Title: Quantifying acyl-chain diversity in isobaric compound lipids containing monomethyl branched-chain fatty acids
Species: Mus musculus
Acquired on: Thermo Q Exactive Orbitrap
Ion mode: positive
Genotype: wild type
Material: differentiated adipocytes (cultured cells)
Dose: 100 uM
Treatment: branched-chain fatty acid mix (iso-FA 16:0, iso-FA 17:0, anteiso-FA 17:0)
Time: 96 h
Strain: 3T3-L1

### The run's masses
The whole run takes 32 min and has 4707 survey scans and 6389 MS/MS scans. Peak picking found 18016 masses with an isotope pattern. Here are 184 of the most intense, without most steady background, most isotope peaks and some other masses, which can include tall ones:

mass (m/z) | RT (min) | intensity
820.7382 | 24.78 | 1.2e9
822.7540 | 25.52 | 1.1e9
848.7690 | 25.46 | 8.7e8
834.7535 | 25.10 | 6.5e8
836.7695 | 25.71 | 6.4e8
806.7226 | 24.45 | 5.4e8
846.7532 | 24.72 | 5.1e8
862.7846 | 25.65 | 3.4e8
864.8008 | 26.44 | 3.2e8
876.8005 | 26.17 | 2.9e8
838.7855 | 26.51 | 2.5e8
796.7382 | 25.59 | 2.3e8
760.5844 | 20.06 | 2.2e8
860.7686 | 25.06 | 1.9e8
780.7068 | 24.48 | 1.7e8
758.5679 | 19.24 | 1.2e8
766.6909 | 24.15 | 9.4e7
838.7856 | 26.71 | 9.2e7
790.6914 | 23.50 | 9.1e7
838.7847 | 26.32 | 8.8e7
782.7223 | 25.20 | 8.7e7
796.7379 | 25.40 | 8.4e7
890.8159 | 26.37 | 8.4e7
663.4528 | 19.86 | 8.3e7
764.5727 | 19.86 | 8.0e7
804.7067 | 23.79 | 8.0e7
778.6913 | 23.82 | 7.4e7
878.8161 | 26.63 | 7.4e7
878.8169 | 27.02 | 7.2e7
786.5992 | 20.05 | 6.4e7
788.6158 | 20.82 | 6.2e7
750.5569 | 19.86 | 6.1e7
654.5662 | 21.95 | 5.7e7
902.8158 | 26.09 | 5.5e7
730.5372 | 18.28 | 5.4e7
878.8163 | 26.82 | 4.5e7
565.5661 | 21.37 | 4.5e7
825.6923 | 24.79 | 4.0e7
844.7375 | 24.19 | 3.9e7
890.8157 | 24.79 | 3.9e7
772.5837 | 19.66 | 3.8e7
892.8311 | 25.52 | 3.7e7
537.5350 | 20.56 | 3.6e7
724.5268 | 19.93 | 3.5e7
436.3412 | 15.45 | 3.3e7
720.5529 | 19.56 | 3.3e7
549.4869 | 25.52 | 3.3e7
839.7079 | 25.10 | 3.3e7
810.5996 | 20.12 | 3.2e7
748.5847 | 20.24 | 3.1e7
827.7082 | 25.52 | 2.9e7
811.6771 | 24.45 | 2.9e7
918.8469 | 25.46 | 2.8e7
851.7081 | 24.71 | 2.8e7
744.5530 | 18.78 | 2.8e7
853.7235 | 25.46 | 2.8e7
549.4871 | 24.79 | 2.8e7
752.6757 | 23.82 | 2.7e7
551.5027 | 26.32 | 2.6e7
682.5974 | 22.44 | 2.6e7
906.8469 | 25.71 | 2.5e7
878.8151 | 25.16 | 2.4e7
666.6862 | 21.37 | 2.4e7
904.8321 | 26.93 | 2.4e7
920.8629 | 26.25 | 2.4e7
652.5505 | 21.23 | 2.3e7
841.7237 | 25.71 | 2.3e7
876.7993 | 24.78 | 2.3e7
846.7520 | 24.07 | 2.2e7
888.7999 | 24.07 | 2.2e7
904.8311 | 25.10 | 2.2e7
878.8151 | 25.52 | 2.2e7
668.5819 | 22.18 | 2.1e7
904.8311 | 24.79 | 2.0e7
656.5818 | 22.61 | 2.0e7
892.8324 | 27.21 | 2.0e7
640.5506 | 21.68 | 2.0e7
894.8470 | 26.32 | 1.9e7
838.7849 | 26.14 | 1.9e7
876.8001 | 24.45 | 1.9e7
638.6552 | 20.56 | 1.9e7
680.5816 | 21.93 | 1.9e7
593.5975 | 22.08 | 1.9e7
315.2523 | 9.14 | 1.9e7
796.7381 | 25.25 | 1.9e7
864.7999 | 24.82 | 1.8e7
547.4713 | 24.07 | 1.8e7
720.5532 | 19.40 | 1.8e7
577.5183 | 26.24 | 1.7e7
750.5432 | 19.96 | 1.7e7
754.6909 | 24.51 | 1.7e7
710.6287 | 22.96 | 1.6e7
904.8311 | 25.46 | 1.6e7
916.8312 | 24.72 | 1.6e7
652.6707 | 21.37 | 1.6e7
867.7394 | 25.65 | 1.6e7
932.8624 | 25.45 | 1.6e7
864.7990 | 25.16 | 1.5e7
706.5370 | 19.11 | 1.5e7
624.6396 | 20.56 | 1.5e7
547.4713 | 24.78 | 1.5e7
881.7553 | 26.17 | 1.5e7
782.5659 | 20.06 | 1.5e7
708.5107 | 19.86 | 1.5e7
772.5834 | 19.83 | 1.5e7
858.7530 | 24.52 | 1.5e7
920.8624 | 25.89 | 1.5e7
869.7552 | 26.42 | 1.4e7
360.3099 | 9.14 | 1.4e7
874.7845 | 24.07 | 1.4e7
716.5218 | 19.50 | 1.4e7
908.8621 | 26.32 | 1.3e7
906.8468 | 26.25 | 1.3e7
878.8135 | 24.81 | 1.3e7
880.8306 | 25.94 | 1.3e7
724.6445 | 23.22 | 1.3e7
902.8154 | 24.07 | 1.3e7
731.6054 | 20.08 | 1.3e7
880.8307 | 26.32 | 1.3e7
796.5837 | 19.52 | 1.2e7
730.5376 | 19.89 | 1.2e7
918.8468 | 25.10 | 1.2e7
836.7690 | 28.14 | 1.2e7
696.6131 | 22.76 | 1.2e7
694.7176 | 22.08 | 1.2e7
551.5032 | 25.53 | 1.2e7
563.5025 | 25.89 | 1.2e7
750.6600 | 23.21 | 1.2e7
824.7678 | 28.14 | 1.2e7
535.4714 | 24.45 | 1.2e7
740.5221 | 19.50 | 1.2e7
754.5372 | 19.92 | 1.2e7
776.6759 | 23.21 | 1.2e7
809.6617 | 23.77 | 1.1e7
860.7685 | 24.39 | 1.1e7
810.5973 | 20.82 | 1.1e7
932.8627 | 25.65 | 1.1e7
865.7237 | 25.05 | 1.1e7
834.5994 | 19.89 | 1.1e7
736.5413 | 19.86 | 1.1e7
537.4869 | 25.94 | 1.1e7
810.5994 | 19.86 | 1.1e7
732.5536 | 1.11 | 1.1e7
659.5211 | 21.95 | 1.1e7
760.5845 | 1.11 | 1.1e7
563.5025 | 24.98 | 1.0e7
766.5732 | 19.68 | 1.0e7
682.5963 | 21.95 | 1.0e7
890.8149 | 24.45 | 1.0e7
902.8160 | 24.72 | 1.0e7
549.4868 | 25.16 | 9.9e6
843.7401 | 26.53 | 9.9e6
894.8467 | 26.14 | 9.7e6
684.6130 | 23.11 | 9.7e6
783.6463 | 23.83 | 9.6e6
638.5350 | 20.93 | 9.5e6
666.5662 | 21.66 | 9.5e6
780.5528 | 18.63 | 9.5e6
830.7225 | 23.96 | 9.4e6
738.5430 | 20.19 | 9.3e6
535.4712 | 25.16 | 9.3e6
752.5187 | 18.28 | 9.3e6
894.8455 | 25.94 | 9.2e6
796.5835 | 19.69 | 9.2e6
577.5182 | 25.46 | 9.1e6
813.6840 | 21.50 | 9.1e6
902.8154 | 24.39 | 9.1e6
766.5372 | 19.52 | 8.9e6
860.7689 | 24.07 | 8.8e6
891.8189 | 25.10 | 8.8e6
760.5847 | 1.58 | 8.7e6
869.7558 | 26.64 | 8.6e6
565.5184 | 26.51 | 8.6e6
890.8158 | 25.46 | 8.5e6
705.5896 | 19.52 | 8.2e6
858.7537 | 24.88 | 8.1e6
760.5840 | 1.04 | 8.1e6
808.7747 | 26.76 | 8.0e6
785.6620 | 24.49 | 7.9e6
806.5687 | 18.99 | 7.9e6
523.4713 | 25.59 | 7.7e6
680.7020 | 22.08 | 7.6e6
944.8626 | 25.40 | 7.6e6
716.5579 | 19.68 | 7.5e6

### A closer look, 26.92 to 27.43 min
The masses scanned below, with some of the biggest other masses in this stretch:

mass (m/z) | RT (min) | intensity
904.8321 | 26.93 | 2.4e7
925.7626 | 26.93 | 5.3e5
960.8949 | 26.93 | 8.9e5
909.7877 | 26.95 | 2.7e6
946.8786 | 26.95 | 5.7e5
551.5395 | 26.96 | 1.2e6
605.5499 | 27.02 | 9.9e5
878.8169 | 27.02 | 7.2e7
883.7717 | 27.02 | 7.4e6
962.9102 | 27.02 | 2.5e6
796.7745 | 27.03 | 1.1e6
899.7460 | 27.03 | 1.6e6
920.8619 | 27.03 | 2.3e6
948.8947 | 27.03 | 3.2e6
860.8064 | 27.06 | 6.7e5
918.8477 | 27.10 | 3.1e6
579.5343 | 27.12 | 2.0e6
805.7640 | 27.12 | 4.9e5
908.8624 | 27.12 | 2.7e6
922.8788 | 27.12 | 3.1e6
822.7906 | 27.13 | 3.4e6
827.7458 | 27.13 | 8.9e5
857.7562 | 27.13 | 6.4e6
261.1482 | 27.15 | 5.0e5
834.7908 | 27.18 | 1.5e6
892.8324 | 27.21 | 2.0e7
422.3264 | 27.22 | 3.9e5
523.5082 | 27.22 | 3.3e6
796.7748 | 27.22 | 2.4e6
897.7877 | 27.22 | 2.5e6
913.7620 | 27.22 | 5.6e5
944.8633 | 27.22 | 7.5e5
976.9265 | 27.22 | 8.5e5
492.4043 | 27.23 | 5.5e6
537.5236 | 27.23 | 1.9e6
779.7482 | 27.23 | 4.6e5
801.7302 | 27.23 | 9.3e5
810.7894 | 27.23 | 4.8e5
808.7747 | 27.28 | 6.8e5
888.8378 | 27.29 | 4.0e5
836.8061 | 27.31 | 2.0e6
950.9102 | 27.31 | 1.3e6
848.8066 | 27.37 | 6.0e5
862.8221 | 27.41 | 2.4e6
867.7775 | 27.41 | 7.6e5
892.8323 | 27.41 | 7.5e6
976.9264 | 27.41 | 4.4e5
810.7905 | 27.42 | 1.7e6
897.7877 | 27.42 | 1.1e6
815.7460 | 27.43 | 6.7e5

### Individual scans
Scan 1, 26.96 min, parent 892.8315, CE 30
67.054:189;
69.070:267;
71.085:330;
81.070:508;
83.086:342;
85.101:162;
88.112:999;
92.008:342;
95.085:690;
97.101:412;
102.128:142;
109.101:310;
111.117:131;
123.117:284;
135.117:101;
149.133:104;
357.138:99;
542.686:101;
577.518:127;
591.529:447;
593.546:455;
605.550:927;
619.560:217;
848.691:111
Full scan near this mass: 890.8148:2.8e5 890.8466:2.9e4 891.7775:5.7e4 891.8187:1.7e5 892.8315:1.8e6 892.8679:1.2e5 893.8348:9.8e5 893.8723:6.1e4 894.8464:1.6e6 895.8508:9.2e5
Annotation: Composition C56H110NO6+; not identified further. Confidence 1.00. Likely class: Glycerolipids.
Assigned peaks:
  67.054 C5H7+
  69.070 C5H9+
  71.085 C5H11+
  81.070 C6H9+
  83.086 C6H11+
  85.101 C6H13+
  95.085 C7H11+
  97.101 C7H13+
  109.101 C8H13+
  111.117 C8H15+
  123.117 C9H15+
  135.117 C10H15+
  149.133 C11H17+
  577.518 C37H69O4+
  605.550 C39H73O4+

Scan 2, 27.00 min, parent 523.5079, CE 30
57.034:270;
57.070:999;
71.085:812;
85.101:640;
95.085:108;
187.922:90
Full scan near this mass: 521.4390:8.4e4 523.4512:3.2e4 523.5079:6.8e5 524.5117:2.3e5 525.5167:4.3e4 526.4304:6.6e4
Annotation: Ion formula probably C34H67O3+. Confidence 0.62.
Assigned peaks:
  57.034 C3H5O+
  57.070 C4H9+
  71.085 C5H11+
  85.101 C6H13+
  95.085 C7H11+

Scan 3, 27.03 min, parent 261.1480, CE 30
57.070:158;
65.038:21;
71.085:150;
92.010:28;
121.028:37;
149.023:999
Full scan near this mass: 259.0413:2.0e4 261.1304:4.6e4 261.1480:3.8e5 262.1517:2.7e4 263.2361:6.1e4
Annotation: Composition C16H21O3+; not identified further. Confidence 1.00. Likely class: Benzene and substituted derivatives.
Assigned peaks:
  57.070 C4H9+
  71.085 C5H11+
  149.023 C8H5O3+

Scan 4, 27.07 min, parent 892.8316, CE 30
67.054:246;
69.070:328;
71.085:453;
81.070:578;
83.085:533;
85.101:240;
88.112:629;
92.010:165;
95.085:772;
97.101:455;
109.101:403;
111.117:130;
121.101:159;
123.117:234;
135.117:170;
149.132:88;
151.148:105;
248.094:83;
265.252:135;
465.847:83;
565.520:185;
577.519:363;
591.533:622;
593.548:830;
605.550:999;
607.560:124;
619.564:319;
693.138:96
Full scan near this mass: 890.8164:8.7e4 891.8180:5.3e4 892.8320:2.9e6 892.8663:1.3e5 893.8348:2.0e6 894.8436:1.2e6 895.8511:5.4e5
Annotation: Composition C56H110NO6+; not identified further. Confidence 1.00. Likely class: Glycerolipids.
Assigned peaks:
  67.054 C5H7+
  69.070 C5H9+
  71.085 C5H11+
  81.070 C6H9+
  83.085 C6H11+
  85.101 C6H13+
  95.085 C7H11+
  97.101 C7H13+
  109.101 C8H13+
  111.117 C8H15+
  121.101 C9H13+
  123.117 C9H15+
  135.117 C10H15+
  149.132 C11H17+
  151.148 C11H19+
  265.252 C18H33O+
  565.520 C36H69O4+
  577.519 C37H69O4+
  591.533 C38H71O4+
  593.548 C38H73O4+
  605.550 C39H73O4+
  619.564 C40H75O4+

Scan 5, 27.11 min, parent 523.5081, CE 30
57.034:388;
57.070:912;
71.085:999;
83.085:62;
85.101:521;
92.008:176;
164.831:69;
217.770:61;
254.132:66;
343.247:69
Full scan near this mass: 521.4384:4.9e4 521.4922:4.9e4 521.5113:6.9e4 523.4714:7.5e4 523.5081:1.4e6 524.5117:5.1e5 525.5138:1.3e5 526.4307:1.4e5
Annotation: Ion formula probably C34H67O3+. Confidence 0.62.
Assigned peaks:
  57.034 C3H5O+
  57.070 C4H9+
  71.085 C5H11+
  83.085 C6H11+
  85.101 C6H13+

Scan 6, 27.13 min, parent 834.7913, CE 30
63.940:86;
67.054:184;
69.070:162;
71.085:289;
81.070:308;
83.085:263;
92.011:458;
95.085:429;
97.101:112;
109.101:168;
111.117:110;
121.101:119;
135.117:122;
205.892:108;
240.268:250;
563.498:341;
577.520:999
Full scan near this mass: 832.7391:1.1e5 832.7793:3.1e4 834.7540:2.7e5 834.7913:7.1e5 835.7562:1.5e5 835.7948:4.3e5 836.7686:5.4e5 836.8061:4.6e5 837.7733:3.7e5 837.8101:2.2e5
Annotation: Ion formula probably C53H104NO5+. Confidence 0.86. Likely class: Glycerolipids.
Assigned peaks:
  67.054 C5H7+
  69.070 C5H9+
  71.085 C5H11+
  81.070 C6H9+
  83.085 C6H11+
  95.085 C7H11+
  97.101 C7H13+
  109.101 C8H13+
  111.117 C8H15+
  121.101 C9H13+
  135.117 C10H15+
  240.268 C16H34N+

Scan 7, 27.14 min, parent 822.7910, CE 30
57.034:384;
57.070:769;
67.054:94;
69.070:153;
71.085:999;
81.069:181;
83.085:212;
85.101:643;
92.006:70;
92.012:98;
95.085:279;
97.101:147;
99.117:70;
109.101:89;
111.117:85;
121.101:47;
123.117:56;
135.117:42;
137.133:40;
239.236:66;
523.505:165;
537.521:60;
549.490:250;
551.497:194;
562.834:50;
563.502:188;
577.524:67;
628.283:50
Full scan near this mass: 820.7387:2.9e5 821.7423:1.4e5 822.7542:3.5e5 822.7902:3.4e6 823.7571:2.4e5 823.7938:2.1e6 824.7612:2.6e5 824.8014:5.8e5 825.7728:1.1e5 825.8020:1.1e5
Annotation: Ion formula probably C52H104NO5+.
Assigned peaks:
  57.034 C3H5O+
  57.070 C4H9+
  67.054 C5H7+
  69.070 C5H9+
  71.085 C5H11+
  81.069 C6H9+
  83.085 C6H11+
  85.101 C6H13+
  95.085 C7H11+
  97.101 C7H13+
  99.117 C7H15+
  109.101 C8H13+
  111.117 C8H15+
  121.101 C9H13+
  123.117 C9H15+
  135.117 C10H15+
  137.133 C10H17+
  239.236 C16H31O+

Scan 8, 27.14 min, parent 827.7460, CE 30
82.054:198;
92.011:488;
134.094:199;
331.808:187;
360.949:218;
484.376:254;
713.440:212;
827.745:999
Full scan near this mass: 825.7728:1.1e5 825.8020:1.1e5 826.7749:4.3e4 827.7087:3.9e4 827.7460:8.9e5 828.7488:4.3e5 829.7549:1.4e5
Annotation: Elutes with scan 7, and together they fit one molecule, C52H100O5, as [M+NH4]+ there and [M+Na]+ here. That would make the ion C52H100NaO5+.

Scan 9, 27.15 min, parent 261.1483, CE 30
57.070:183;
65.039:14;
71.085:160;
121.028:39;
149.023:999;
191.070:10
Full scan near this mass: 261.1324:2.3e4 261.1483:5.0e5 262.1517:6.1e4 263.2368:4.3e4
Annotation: Composition C16H21O3+; not identified further. Confidence 1.00. Likely class: Benzene and substituted derivatives.
Assigned peaks:
  57.070 C4H9+
  71.085 C5H11+
  149.023 C8H5O3+

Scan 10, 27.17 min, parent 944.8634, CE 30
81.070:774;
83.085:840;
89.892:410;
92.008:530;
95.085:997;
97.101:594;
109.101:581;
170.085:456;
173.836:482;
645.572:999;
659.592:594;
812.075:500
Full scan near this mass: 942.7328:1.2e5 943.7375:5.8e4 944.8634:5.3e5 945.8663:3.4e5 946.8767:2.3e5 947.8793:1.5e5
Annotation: Composition C60H114NO6+; not identified further.

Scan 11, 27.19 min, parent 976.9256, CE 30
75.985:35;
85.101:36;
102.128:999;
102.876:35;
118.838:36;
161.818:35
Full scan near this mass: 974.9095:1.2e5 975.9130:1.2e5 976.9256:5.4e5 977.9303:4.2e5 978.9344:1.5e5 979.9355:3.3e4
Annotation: Ion formula probably C62H122NO6+. Confidence 0.80.

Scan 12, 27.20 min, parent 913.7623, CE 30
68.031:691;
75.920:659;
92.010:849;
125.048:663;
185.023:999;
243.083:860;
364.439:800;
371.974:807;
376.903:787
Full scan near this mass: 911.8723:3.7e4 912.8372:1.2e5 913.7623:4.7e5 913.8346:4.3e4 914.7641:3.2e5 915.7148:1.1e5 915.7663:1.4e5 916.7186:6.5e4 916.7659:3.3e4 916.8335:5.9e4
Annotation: This mass peaks at the same time as that of scan 1, and the two masses fit one molecule, C56H106O6, as [M+NH4]+ there and [M+K]+ here. That would make the ion C56H106KO6+.

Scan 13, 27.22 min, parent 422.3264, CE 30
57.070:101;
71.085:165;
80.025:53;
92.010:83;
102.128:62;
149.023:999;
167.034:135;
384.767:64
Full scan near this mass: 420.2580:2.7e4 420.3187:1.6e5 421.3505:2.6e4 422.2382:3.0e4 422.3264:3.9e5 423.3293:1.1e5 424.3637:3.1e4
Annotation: Ion C25H44NO4+, likely [M+NH4]+ of C25H40O4; structure open. Confidence 0.93. Likely class: Benzene and substituted derivatives.
Assigned peaks:
  57.070 C4H9+
  71.085 C5H11+
  149.023 C8H5O3+
  167.034 C8H7O4+

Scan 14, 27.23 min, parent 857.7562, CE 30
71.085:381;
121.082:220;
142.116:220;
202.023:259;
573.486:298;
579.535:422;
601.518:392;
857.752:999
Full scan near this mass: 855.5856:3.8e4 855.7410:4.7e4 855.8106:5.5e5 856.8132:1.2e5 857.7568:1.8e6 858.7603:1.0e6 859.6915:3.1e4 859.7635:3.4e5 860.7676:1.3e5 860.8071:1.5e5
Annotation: Ion formula probably C53H102NaO6+.
Assigned peaks:
  71.085 C5H11+
  573.486 C35H66NaO4+
  579.535 C37H71O4+
  857.752 C53H102NaO6+ precursor

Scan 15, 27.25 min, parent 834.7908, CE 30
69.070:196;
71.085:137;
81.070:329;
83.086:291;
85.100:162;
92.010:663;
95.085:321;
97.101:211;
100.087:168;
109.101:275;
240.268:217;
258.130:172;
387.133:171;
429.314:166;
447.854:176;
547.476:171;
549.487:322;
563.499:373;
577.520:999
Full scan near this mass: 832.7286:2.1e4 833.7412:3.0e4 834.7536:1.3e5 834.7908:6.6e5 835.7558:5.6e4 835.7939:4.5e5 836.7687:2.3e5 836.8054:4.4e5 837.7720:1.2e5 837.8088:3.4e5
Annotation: Ion formula probably C53H104NO5+. Confidence 0.86. Likely class: Glycerolipids.
Assigned peaks:
  69.070 C5H9+
  71.085 C5H11+
  81.070 C6H9+
  83.086 C6H11+
  85.100 C6H13+
  95.085 C7H11+
  97.101 C7H13+
  109.101 C8H13+
  240.268 C16H34N+
  549.487 C35H65O4+
  577.520 C37H69O4+

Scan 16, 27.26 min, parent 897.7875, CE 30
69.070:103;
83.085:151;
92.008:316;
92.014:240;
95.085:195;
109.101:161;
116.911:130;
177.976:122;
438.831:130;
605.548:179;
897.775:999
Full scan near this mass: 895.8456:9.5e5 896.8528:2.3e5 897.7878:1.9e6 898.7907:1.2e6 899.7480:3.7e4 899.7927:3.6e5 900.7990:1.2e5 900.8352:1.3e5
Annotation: This mass peaks at the same time as that of scan 1, and the two masses fit one molecule, C56H106O6, as [M+NH4]+ there and [M+Na]+ here. The ion is then C56H106NaO6+.

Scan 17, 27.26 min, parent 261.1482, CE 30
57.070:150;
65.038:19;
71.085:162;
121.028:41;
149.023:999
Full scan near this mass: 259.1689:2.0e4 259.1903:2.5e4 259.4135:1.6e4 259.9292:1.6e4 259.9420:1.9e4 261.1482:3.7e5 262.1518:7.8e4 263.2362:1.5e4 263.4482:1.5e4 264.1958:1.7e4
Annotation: Composition C16H21O3+; not identified further. Confidence 1.00. Likely class: Benzene and substituted derivatives.
Assigned peaks:
  57.070 C4H9+
  71.085 C5H11+
  121.028 C7H5O2+
  149.023 C8H5O3+

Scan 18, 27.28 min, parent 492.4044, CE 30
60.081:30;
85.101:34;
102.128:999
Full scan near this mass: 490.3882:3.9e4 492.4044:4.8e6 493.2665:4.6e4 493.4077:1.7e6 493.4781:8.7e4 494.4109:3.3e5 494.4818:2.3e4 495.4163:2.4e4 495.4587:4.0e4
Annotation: Ion formula probably C30H54NO4+. Confidence 0.81.

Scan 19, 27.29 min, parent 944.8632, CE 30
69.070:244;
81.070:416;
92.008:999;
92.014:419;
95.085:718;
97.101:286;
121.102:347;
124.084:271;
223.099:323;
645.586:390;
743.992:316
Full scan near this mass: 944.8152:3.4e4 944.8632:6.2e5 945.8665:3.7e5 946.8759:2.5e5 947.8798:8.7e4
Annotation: Ion formula probably C60H114NO6+.

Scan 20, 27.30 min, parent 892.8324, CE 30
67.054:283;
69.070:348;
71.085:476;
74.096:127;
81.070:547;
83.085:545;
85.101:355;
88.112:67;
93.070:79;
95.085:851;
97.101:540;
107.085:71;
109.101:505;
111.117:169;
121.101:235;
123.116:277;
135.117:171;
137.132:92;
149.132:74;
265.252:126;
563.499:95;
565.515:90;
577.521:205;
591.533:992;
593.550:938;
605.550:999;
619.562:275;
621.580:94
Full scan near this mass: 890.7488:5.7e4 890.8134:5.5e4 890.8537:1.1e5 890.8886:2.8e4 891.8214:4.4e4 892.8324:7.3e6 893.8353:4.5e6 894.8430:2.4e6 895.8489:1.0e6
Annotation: Composition C56H110NO6+; not identified further. Confidence 1.00. Likely class: Glycerolipids.
Assigned peaks:
  67.054 C5H7+
  69.070 C5H9+
  71.085 C5H11+
  81.070 C6H9+
  83.085 C6H11+
  85.101 C6H13+
  93.070 C7H9+
  95.085 C7H11+
  97.101 C7H13+
  107.085 C8H11+
  109.101 C8H13+
  111.117 C8H15+
  121.101 C9H13+
  123.116 C9H15+
  135.117 C10H15+
  137.132 C10H17+
  149.132 C11H17+
  265.252 C18H33O+
  591.533 C38H71O4+
  593.550 C38H73O4+
  605.550 C39H73O4+
  621.580 C40H77O4+

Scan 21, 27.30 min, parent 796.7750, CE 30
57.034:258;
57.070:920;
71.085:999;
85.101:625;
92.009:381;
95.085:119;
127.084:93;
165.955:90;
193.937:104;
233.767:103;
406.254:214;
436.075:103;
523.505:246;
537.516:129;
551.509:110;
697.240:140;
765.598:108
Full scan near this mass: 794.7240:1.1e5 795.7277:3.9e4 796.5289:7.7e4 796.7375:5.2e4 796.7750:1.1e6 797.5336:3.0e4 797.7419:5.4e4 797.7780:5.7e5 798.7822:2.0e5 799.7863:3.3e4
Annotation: Ion C50H102NO5+, likely [M+NH4]+ of C50H98O5; structure open. Confidence 0.96. Likely class: Glycerolipids.
Assigned peaks:
  57.034 C3H5O+
  57.070 C4H9+
  71.085 C5H11+
  85.101 C6H13+
  95.085 C7H11+

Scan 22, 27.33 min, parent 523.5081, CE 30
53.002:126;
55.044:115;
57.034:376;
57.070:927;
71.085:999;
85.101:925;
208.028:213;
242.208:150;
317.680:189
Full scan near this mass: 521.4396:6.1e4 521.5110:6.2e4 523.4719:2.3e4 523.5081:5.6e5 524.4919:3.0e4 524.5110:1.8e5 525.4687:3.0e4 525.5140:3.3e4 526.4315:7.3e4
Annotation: Ion formula probably C34H67O3+. Confidence 0.62.
Assigned peaks:
  53.002 C3HO+
  57.034 C3H5O+
  57.070 C4H9+
  71.085 C5H11+
  85.101 C6H13+

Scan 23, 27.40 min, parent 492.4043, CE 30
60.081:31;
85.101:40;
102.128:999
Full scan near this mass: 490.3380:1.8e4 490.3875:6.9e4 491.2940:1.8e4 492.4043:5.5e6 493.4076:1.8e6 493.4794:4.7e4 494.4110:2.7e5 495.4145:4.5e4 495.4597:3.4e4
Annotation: Ion formula probably C30H54NO4+. Confidence 0.81.
Assigned peaks:
  85.101 C6H13+

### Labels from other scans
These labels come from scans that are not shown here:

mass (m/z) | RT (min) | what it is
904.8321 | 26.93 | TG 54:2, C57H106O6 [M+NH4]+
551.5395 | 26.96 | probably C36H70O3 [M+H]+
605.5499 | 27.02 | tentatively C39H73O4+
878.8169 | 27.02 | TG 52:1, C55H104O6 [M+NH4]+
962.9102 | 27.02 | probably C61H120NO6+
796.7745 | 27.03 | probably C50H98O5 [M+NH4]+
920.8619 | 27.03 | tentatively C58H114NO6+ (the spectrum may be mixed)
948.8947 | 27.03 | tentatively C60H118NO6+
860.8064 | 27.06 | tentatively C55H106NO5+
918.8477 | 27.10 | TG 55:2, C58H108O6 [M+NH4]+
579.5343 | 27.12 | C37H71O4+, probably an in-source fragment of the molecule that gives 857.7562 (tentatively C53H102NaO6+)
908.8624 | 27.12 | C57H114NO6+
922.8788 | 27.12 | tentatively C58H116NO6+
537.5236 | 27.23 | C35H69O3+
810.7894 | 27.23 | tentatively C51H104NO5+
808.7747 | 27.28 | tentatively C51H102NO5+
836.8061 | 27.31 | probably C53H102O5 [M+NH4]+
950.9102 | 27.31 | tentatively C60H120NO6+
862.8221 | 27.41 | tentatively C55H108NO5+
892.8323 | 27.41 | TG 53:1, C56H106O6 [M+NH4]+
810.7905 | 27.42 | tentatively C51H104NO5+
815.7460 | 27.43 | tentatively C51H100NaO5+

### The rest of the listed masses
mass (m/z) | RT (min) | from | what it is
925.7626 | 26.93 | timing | probably [M+K]+ of the molecule that gives 904.8321 (TG 54:2)
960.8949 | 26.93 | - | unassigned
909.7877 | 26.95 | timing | probably [M+Na]+ of the molecule that gives 904.8321 (TG 54:2)
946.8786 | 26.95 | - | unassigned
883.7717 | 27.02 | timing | probably [M+Na]+ of the molecule that gives 878.8169 (TG 52:1)
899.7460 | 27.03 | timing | probably [M+K]+ of the molecule that gives 878.8169 (TG 52:1)
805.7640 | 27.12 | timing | probably [M+H]+ of the molecule that gives 822.7906 (tentatively C52H100O5)
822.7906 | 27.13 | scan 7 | tentatively C52H104NO5+, which with 805.7640 and 827.7458 fits [M+NH4]+ of C52H100O5
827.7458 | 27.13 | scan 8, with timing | probably [M+Na]+ of the molecule that gives 822.7906 (tentatively C52H100O5)
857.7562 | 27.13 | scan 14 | tentatively C53H102NaO6+
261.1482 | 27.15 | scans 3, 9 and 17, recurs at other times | C16H21O3+ (perhaps background, or a peak's tail)
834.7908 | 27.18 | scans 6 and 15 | tentatively C53H104NO5+
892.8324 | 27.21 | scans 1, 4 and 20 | C56H110NO6+, which with 897.7877 and 913.7620 fits [M+NH4]+ of C56H106O6
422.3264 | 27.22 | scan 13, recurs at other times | probably C25H40O4 [M+NH4]+ (perhaps background, or a peak's tail)
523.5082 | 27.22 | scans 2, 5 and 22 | tentatively C34H67O3+
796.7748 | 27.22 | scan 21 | probably C50H98O5 [M+NH4]+
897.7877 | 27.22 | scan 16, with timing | probably [M+Na]+ of the molecule that gives 892.8324 (C56H106O6)
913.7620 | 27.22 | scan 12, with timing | probably [M+K]+ of the molecule that gives 892.8324 (C56H106O6)
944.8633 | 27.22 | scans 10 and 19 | probably C60H114NO6+
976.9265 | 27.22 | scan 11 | tentatively C62H122NO6+
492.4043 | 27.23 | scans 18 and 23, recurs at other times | tentatively C30H54NO4+ (perhaps background, or a peak's tail)
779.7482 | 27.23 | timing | probably [M+H]+ of the molecule that gives 796.7748 (C50H98O5)
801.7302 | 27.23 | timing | probably [M+Na]+ of the molecule that gives 796.7748 (C50H98O5)
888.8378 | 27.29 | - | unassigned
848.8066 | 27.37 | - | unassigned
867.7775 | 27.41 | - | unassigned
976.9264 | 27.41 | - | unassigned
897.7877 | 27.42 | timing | probably [M+Na]+ of the molecule that gives 892.8323 (TG 53:1)

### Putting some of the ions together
- At 26.93 min, 3 masses probably come from one molecule, TG 54:2 (C57H106O6): 904.8321 [M+NH4]+, 909.7877 [M+Na]+ and 925.7626 [M+K]+.
- At 27.02 min, 3 masses probably come from one molecule, TG 52:1 (C55H104O6): 878.8169 [M+NH4]+, 883.7717 [M+Na]+ and 899.7460 [M+K]+.
- At 27.13 min, 3 masses probably come from one molecule, C52H100O5: 822.7906 [M+NH4]+, 805.7640 [M+H]+ and 827.7458 [M+Na]+.
- At 27.21 min, 3 masses probably come from one molecule, C56H106O6: 892.8324 [M+NH4]+, 897.7877 [M+Na]+ and 913.7620 [M+K]+.
- At 27.22 min, 3 masses probably come from one molecule, C50H98O5: 796.7748 [M+NH4]+, 779.7482 [M+H]+ and 801.7302 [M+Na]+.
- At 27.41 min, 2 masses probably come from one molecule, TG 53:1 (C56H106O6): 892.8323 [M+NH4]+ and 897.7877 [M+Na]+.